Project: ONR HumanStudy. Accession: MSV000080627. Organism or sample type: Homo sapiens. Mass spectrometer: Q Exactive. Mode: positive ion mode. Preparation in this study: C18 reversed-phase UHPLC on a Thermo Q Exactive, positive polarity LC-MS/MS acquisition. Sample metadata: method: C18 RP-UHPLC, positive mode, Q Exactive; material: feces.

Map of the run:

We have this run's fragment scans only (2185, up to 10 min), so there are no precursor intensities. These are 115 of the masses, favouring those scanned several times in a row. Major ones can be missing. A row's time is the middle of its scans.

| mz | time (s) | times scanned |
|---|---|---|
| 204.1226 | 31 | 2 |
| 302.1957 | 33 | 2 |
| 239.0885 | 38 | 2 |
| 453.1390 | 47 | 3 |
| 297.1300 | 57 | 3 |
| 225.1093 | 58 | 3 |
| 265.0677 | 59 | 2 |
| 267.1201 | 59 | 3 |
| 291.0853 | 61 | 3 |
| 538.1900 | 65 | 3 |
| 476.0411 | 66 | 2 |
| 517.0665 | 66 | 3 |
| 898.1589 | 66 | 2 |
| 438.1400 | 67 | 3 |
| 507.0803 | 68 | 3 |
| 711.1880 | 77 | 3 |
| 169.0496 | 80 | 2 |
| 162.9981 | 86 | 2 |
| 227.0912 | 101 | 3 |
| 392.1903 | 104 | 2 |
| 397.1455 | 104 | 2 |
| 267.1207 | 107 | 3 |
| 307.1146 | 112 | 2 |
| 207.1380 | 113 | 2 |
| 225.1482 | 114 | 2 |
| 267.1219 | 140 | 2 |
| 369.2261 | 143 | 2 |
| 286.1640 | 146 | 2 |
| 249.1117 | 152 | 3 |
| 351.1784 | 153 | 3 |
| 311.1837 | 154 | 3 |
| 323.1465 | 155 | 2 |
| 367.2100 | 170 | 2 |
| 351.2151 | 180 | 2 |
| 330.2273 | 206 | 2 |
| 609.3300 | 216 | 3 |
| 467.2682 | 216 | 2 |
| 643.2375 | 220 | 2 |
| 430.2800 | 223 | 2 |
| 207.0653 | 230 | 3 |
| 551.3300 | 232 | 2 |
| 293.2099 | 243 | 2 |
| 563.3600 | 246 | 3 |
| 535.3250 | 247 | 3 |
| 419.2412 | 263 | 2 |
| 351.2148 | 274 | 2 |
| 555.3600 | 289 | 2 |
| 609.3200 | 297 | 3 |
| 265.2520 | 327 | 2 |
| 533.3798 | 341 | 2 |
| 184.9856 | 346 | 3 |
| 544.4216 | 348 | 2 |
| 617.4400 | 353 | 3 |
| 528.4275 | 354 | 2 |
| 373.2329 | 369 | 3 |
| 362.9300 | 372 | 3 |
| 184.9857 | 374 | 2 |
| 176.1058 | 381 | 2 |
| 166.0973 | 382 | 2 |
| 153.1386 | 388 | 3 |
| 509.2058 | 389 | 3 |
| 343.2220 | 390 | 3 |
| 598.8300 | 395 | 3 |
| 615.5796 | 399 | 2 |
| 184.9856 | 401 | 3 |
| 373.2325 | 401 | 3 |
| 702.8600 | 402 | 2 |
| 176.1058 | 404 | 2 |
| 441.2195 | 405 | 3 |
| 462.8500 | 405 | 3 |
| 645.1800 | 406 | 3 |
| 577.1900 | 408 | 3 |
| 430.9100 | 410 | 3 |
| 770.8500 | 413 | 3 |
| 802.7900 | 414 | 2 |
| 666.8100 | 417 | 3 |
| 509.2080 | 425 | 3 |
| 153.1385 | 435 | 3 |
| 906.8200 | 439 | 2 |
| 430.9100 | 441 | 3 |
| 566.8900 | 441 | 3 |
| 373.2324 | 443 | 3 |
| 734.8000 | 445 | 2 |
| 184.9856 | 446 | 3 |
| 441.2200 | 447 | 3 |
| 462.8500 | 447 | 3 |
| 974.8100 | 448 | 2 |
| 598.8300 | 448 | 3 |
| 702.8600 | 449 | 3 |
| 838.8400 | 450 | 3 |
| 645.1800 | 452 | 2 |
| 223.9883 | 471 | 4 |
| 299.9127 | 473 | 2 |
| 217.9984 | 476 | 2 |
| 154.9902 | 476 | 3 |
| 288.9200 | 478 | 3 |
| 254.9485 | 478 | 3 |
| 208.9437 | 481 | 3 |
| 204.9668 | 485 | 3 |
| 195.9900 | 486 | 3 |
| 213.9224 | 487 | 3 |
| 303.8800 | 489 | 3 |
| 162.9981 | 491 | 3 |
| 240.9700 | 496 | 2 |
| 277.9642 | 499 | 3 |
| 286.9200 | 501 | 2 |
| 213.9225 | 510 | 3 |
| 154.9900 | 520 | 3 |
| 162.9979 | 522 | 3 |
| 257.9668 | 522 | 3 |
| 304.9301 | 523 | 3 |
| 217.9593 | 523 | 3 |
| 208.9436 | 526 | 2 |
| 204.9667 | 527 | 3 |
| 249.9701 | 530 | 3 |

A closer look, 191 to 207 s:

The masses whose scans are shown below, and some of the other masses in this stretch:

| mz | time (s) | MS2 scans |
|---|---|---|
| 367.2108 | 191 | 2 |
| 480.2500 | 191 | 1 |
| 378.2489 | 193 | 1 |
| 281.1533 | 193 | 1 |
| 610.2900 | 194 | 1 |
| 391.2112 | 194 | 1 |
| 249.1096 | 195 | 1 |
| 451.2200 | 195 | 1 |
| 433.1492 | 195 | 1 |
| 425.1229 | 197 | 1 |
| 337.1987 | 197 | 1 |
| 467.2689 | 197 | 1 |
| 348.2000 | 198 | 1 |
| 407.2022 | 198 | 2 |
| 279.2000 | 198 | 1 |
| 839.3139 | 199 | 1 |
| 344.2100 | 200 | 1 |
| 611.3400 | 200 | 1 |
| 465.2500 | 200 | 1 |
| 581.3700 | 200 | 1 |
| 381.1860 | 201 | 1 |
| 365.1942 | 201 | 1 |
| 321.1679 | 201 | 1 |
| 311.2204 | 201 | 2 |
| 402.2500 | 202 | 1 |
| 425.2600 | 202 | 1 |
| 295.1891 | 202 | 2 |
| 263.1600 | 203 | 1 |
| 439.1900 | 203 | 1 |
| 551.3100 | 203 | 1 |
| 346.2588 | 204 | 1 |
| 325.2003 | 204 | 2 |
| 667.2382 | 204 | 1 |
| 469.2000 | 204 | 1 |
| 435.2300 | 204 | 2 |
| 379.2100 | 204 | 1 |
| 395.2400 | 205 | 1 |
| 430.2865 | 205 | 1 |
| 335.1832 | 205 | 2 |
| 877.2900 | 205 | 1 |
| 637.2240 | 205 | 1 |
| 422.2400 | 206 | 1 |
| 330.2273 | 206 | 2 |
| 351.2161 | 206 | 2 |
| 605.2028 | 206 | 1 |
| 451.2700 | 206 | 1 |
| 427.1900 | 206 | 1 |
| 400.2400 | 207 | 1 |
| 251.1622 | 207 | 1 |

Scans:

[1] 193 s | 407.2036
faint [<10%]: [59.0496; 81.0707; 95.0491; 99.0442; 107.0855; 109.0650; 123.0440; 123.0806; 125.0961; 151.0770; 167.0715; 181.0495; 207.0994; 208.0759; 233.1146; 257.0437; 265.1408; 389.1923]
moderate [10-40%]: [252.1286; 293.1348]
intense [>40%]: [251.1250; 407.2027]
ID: Ion C20H32NaO7+, likely [M+Na]+ of C20H32O7; structure open. This scan alone may not settle the call. Estimated probability 0.84.
Peak formulas, by exact mass: m/z 59.0496 C3H7O+; m/z 81.0707 C6H9+; m/z 95.0491 C6H7O+; m/z 99.0442 C5H7O2+; m/z 107.0855 C8H11+; m/z 109.0650 C7H9O+; m/z 123.0440 C7H7O2+; m/z 167.0715 C9H11O3+; m/z 181.0495 C9H9O4+; m/z 207.0994 C10H16NaO3+; m/z 233.1146 C12H18NaO3+ (C8H14O4 lost); m/z 251.1250 C12H20NaO4+ (C8H12O3 lost); m/z 265.1408 C13H22NaO4+ (C7H10O3 lost); m/z 293.1348 C14H22NaO5+ (C6H10O2 lost); m/z 389.1923 C20H30NaO6+ (H2O lost); m/z 407.2027 C20H32NaO7+ precursor

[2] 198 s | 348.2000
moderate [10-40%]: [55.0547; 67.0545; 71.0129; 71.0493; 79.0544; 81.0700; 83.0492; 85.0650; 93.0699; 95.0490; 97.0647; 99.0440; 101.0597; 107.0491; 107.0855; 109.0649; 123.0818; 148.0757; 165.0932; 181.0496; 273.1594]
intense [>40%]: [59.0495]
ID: Tentative composition C16H30NO7+. Estimated probability 0.59.
Peak formulas, by exact mass: m/z 55.0547 C4H7+; m/z 59.0495 C3H7O+; m/z 67.0545 C5H7+; m/z 71.0129 C3H3O2+; m/z 71.0493 C4H7O+; m/z 79.0544 C6H7+; m/z 81.0700 C6H9+; m/z 83.0492 C5H7O+; m/z 85.0650 C5H9O+; m/z 93.0699 C7H9+; m/z 95.0490 C6H7O+; m/z 97.0647 C6H9O+; m/z 99.0440 C5H7O2+; m/z 101.0597 C5H9O2+; m/z 107.0491 C7H7O+; m/z 107.0855 C8H11+; m/z 109.0649 C7H9O+; m/z 181.0496 C9H9O4+

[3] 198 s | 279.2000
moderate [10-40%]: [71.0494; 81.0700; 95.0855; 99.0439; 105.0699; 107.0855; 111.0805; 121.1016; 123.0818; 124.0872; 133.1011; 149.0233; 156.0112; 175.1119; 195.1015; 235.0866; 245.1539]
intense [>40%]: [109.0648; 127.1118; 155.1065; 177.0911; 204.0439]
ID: Unassigned.

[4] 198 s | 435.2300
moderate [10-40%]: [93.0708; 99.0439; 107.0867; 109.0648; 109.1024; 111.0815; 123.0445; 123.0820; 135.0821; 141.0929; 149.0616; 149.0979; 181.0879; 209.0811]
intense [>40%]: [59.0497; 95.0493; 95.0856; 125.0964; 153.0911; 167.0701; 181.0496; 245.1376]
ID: By mass alone: 111.0815 C7H11O+, 109.1024 C8H13+, 107.0867 C8H11+, 95.0856 C7H11+, 93.0708 C7H9+, 59.0497 C3H7O+.

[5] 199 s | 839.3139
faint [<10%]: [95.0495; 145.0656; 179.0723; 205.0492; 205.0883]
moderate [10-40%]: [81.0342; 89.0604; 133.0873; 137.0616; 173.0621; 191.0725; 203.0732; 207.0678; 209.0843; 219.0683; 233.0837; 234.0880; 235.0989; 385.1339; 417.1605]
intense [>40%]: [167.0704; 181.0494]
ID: Ion C43H51O17+, likely [M+H]+ of C43H50O17; structure open. Estimated probability 0.89.
Ranked candidates for C43H50O17 [M+H]+: COc1cc(C(O)C(CO)Oc2c(OC)cc(C3OCC4C(c5cc(OC)c(OC(CO)C(=O)c6cc(OC)c(O)c(OC)c6)c(OC)c5)OCC34)cc2OC)ccc1O (in silico): 0.07; COc1cc(C(=O)C(CO)Oc2c(OC)cc(C(O)C(CO)Oc3c(OC)cc(C4OCC5C(c6cc(OC)c(O)c(OC)c6)OCC45)cc3OC)cc2OC)ccc1O (in silico): 0.03; other: 0.90
Peak formulas, by exact mass: m/z 81.0342 C5H5O+; m/z 89.0604 C4H9O2+; m/z 95.0495 C6H7O+; m/z 133.0873 C6H13O3+; m/z 145.0656 C10H9O+; m/z 167.0704 C9H11O3+; m/z 181.0494 C9H9O4+; m/z 205.0492 C11H9O4+; m/z 385.1339 C14H25O12+

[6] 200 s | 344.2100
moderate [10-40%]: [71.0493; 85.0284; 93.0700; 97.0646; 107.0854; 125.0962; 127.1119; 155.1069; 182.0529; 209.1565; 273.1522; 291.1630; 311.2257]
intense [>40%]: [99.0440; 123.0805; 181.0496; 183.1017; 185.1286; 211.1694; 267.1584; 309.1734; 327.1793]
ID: Neutral losses: H2O + NH3 to 309.1734. By mass alone: 107.0854 C8H11+, 93.0700 C7H9+, 85.0284 C4H5O2+.

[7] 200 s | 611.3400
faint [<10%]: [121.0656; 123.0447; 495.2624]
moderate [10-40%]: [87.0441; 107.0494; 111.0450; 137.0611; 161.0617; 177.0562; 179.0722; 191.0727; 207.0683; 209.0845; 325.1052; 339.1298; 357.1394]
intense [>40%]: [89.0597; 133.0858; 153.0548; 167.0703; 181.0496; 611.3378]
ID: By mass alone: 121.0656 C8H9O+, 111.0450 C6H7O2+, 89.0597 C4H9O2+, 87.0441 C4H7O2+.

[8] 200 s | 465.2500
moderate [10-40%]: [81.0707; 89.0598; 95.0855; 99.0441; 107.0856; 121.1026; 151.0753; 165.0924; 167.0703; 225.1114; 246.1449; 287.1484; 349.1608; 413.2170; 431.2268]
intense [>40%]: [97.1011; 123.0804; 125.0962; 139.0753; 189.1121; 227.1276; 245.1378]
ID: By mass alone: 107.0856 C8H11+, 97.1011 C7H13+, 95.0855 C7H11+, 89.0598 C4H9O2+, 81.0707 C6H9+.

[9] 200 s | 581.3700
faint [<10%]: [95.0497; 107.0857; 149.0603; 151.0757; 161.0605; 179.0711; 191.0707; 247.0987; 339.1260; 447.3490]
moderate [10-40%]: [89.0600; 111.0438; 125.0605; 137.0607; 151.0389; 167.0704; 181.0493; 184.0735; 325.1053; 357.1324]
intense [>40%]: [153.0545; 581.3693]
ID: By mass alone: 125.0605 C7H9O2+, 107.0857 C8H11+, 89.0600 C4H9O2+.

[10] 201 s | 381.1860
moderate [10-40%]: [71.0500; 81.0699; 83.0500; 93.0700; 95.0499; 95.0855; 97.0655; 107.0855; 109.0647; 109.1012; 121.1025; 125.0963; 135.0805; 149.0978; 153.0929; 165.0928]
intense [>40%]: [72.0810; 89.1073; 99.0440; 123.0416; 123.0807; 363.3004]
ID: By mass alone: 121.1025 C9H13+, 109.1012 C8H13+, 107.0855 C8H11+, 95.0855 C7H11+, 93.0700 C7H9+, 89.1073 C4H13N2+, 83.0500 C5H7O+, 81.0699 C6H9+, 72.0810 C4H10N+, 71.0500 C4H7O+.

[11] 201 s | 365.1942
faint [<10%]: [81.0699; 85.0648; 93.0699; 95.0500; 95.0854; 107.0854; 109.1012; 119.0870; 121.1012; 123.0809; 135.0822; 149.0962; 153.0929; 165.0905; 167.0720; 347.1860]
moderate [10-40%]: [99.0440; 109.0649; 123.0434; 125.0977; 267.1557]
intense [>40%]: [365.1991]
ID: Neutral losses: H2O to 347.1860. By mass alone: 121.1012 C9H13+, 109.1012 C8H13+, 107.0854 C8H11+, 95.0854 C7H11+, 95.0500 C6H7O+, 93.0699 C7H9+, 81.0699 C6H9+.

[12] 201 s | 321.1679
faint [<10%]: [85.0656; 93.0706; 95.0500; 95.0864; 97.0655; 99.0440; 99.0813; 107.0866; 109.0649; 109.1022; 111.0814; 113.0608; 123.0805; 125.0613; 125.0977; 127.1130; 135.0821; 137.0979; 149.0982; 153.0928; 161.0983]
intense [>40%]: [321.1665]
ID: Ion C16H26NaO5+, likely [M+Na]+ of C16H26O5; structure open. This scan alone may not settle the call. Estimated probability 0.71.
Peak formulas, by exact mass: m/z 85.0656 C5H9O+; m/z 93.0706 C7H9+; m/z 95.0500 C6H7O+; m/z 95.0864 C7H11+; m/z 97.0655 C6H9O+; m/z 99.0440 C5H7O2+; m/z 99.0813 C6H11O+; m/z 107.0866 C8H11+; m/z 109.0649 C7H9O+; m/z 109.1022 C8H13+; m/z 111.0814 C7H11O+; m/z 113.0608 C6H9O2+; m/z 127.1130 C8H15O+ (C8H11NaO4 lost); m/z 321.1665 C16H26NaO5+ precursor

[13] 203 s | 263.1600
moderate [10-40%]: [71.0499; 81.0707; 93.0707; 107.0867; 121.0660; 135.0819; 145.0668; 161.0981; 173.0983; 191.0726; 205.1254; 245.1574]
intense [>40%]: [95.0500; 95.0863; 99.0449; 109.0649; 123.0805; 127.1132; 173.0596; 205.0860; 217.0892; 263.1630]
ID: By mass alone: 107.0867 C8H11+, 99.0449 C5H7O2+, 95.0863 C7H11+, 93.0707 C7H9+, 81.0707 C6H9+.

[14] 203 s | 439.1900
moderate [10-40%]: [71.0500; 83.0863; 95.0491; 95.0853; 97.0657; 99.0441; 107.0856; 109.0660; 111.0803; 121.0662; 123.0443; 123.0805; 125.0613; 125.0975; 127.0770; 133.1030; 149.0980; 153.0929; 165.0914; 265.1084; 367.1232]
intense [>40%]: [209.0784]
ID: Tentative composition C20H32NaO9+. Another ion of the same compound would help confirm this. Estimated probability 0.60.
Peak formulas, by exact mass: m/z 71.0500 C4H7O+; m/z 83.0863 C6H11+; m/z 95.0491 C6H7O+; m/z 95.0853 C7H11+; m/z 97.0657 C6H9O+; m/z 99.0441 C5H7O2+; m/z 107.0856 C8H11+; m/z 109.0660 C7H9O+; m/z 111.0803 C7H11O+; m/z 121.0662 C8H9O+; m/z 123.0443 C7H7O2+; m/z 165.0914 C10H13O2+; m/z 209.0784 C9H14NaO4+; m/z 265.1084 C14H17O5+

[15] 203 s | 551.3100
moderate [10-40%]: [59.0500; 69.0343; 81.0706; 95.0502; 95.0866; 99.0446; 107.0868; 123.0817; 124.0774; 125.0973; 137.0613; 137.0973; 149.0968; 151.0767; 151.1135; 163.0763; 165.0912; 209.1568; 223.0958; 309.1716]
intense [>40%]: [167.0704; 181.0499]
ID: By mass alone: 137.0973 C9H13O+, 107.0868 C8H11+, 95.0866 C7H11+, 95.0502 C6H7O+, 81.0706 C6H9+, 69.0343 C4H5O+, 59.0500 C3H7O+.

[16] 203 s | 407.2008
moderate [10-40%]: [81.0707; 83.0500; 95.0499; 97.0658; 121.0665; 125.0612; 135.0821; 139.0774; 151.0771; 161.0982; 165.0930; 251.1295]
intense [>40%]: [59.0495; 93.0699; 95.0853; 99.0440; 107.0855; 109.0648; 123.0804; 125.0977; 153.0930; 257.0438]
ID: By mass alone: 107.0855 C8H11+, 97.0658 C6H9O+, 95.0853 C7H11+, 93.0699 C7H9+, 83.0500 C5H7O+, 81.0707 C6H9+, 59.0495 C3H7O+.

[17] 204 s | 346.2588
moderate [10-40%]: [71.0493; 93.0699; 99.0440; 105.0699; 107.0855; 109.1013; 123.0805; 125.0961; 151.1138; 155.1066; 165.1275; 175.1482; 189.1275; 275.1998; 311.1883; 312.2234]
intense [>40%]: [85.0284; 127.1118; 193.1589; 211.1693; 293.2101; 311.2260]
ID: Ion C18H36NO5+, likely [M+NH4]+ of C18H32O5; structure open. Estimated probability 0.91.
Peak formulas, by exact mass: m/z 71.0493 C4H7O+; m/z 85.0284 C4H5O2+; m/z 93.0699 C7H9+; m/z 99.0440 C5H7O2+; m/z 105.0699 C8H9+; m/z 107.0855 C8H11+; m/z 109.1013 C8H13+; m/z 127.1118 C8H15O+; m/z 155.1066 C9H15O2+ (C9H21NO3 lost); m/z 165.1275 C11H17O+; m/z 175.1482 C13H19+; m/z 189.1275 C13H17O+; m/z 211.1693 C13H23O2+ (C5H13NO3 lost); m/z 275.1998 C18H27O2+; m/z 293.2101 C18H29O3+ (2 H2O + NH3 lost)

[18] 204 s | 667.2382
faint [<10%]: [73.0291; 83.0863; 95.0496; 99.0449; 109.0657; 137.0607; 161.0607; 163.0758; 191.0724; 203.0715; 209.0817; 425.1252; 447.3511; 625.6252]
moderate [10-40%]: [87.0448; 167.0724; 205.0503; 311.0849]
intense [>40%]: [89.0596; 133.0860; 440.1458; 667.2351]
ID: Tentative composition C33H40NaO13+. This scan alone may not settle the call. Estimated probability 0.73.
Ranked candidates for C33H40O13 [M+Na]+: COc1cc(C2OCC3C(c4cc(OC)c(OC(CO)C(O)c5ccc(OC)c(O)c5OC)c(OC)c4)OCC23)cc(OC)c1O: 0.24; COc1cc(C(O)C(CO)Oc2c(OC)cc(C3OCC4C(c5cc(OC)c(O)c(OC)c5)OCC34)cc2OC)cc(OC)c1O: 0.13; other: 0.63
Peak formulas, by exact mass: m/z 73.0291 C3H5O2+; m/z 83.0863 C6H11+; m/z 87.0448 C4H7O2+; m/z 89.0596 C4H9O2+; m/z 95.0496 C6H7O+; m/z 99.0449 C5H7O2+; m/z 109.0657 C7H9O+; m/z 133.0860 C6H13O3+; m/z 137.0607 C8H9O2+; m/z 161.0607 C10H9O2+; m/z 163.0758 C10H11O2+; m/z 203.0715 C12H11O3+; m/z 205.0503 C11H9O4+; m/z 209.0817 C11H13O4+; m/z 667.2351 C33H40NaO13+ precursor

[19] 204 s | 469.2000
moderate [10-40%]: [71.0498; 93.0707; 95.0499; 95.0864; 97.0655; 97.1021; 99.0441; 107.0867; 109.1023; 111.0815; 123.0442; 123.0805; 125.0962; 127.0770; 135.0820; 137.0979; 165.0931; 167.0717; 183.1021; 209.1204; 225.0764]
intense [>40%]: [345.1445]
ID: Ion C21H34NaO10+, likely [M+Na]+ of C21H34O10; structure open. This scan alone may not settle the call. Estimated probability 0.78.
Peak formulas, by exact mass: m/z 71.0498 C4H7O+; m/z 93.0707 C7H9+; m/z 95.0499 C6H7O+; m/z 95.0864 C7H11+; m/z 97.0655 C6H9O+; m/z 97.1021 C7H13+; m/z 99.0441 C5H7O2+; m/z 107.0867 C8H11+; m/z 109.1023 C8H13+; m/z 111.0815 C7H11O+; m/z 123.0442 C7H7O2+; m/z 167.0717 C9H11O3+; m/z 183.1021 C10H15O3+; m/z 225.0764 C11H13O5+

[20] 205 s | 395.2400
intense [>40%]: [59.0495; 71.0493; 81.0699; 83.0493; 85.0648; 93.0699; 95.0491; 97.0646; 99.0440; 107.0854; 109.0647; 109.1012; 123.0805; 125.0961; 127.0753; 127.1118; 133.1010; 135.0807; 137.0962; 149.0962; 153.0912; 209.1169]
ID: Tentative composition C22H35O6+. Estimated probability 0.67.
Peak formulas, by exact mass: m/z 59.0495 C3H7O+; m/z 71.0493 C4H7O+; m/z 81.0699 C6H9+; m/z 83.0493 C5H7O+; m/z 85.0648 C5H9O+; m/z 93.0699 C7H9+; m/z 95.0491 C6H7O+; m/z 97.0646 C6H9O+; m/z 99.0440 C5H7O2+; m/z 107.0854 C8H11+; m/z 109.0647 C7H9O+; m/z 109.1012 C8H13+; m/z 127.0753 C7H11O2+; m/z 127.1118 C8H15O+; m/z 133.1010 C10H13+; m/z 135.0807 C9H11O+; m/z 137.0962 C9H13O+; m/z 149.0962 C10H13O+; m/z 153.0912 C9H13O2+; m/z 209.1169 C12H17O3+ (C10H18O3 lost)

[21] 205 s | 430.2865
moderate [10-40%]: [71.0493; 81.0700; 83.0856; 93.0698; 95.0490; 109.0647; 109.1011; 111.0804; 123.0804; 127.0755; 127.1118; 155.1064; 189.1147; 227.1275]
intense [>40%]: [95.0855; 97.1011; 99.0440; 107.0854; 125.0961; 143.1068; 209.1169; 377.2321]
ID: By mass alone: 109.1011 C8H13+, 107.0854 C8H11+, 97.1011 C7H13+, 95.0855 C7H11+, 93.0698 C7H9+, 83.0856 C6H11+, 81.0700 C6H9+.

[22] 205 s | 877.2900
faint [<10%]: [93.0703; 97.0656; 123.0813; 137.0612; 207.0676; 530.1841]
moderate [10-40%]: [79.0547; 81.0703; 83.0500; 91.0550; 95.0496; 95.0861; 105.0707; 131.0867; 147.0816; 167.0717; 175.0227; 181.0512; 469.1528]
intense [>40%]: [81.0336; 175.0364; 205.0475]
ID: By mass alone: 131.0867 C10H11+, 105.0707 C8H9+, 95.0861 C7H11+, 93.0703 C7H9+, 91.0550 C7H7+, 83.0500 C5H7O+, 81.0703 C6H9+, 79.0547 C6H7+.

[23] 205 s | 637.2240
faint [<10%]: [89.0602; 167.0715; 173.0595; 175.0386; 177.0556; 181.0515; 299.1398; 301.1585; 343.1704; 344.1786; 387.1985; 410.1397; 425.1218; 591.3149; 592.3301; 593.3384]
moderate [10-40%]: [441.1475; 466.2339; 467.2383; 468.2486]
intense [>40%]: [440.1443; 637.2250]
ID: Tentative composition C32H38NaO12+. Estimated probability 0.83. Class: Furanoid lignans.
Ranked candidates for C32H38O12 [M+Na]+: buddlenol C, COc1cc(C(O)C(CO)Oc2c(OC)cc(C3OCC4C(c5cc(OC)c(O)c(OC)c5)OCC34)cc2OC)ccc1O: 0.19; COc1ccc(C(O)C(CO)Oc2c(OC)cc(C3OCC4C(c5cc(OC)c(O)c(OC)c5)OCC34)cc2OC)cc1O: 0.14; COc1cc(C(O)C(CO)Oc2c(OC)cc(C3OC(c4cc(OC)c(O)c(OC)c4)C4COCC34)cc2OC)ccc1O: 0.10; COc1cc(C2OCC3C(c4cc(OC)c(OC(CO)C(O)c5cccc(O)c5OC)c(OC)c4)OCC23)cc(OC)c1O: 0.06; COc1cc(C(O)C(OC)Oc2c(OC)cc(C3OCC4C(c5cc(OC)c(O)c(OC)c5)OCC34)cc2OC)ccc1O: 0.05; other: 0.46
Peak formulas, by exact mass: m/z 89.0602 C4H9O2+; m/z 167.0715 C9H11O3+; m/z 177.0556 C10H9O3+; m/z 299.1398 C20H20NaO+; m/z 637.2250 C32H38NaO12+ precursor

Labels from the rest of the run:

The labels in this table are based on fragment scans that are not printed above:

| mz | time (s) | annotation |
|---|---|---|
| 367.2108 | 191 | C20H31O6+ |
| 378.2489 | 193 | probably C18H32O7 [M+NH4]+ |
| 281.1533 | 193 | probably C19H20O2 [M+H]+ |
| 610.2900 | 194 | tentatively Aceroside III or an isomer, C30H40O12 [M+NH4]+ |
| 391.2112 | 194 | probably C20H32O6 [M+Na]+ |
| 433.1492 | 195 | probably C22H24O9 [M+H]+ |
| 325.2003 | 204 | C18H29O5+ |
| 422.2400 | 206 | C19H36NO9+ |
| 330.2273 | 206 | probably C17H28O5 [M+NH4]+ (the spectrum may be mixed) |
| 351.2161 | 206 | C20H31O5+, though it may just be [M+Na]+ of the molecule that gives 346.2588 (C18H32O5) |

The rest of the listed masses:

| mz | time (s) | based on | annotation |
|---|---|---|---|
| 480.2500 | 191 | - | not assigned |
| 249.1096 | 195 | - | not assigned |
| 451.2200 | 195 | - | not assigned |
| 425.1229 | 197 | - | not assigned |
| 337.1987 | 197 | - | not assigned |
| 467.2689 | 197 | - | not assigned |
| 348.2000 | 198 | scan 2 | tentatively C16H30NO7+ |
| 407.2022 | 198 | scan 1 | probably C20H32O7 [M+Na]+ |
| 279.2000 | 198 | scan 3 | not assigned |
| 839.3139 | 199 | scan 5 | probably C43H50O17 [M+H]+ |
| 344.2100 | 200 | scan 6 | not assigned |
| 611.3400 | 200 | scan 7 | not assigned |
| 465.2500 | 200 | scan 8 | not assigned |
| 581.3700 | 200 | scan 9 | not assigned |
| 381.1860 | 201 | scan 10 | not assigned |
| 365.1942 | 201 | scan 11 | not assigned |
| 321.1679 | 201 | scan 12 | probably C16H26O5 [M+Na]+ |
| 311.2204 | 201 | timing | probably [M+H-H2O]+ of the molecule that gives 346.2588 (C18H32O5) |
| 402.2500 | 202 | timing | probably [M+NH4]+ of the molecule that gives 407.2022 (C20H32O7) |
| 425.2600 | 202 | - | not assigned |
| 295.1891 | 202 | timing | probably [M+H-H2O]+ of the molecule that gives 330.2273 (C17H28O5) |
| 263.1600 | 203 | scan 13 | not assigned |
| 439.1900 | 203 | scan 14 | tentatively C20H32NaO9+ |
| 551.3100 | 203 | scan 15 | not assigned |
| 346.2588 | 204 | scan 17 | probably C18H32O5 [M+NH4]+ |
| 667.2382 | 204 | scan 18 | tentatively C33H40NaO13+ |
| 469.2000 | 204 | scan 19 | probably C21H34O10 [M+Na]+ |
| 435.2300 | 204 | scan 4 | not assigned |
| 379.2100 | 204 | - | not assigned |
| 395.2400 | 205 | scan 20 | tentatively C22H35O6+ |
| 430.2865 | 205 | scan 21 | not assigned |
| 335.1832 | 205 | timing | probably [M+Na]+ of the molecule that gives 330.2273 (C17H28O5) |
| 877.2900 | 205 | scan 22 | not assigned |
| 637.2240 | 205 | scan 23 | tentatively C32H38NaO12+ |
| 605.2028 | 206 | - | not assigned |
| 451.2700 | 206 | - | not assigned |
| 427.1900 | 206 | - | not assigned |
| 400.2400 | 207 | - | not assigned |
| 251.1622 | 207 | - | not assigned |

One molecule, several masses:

- At 198 s, 2 masses probably come from one molecule, C20H32O7: 407.2022 [M+Na]+ and 402.2500 [M+NH4]+.
- At 204 s, 2 masses probably come from one molecule, C18H32O5: 346.2588 [M+NH4]+ and 311.2204 [M+H-H2O]+.
- At 206 s, 3 masses probably come from one molecule, C17H28O5: 330.2273 [M+NH4]+, 335.1832 [M+Na]+ and 295.1891 [M+H-H2O]+.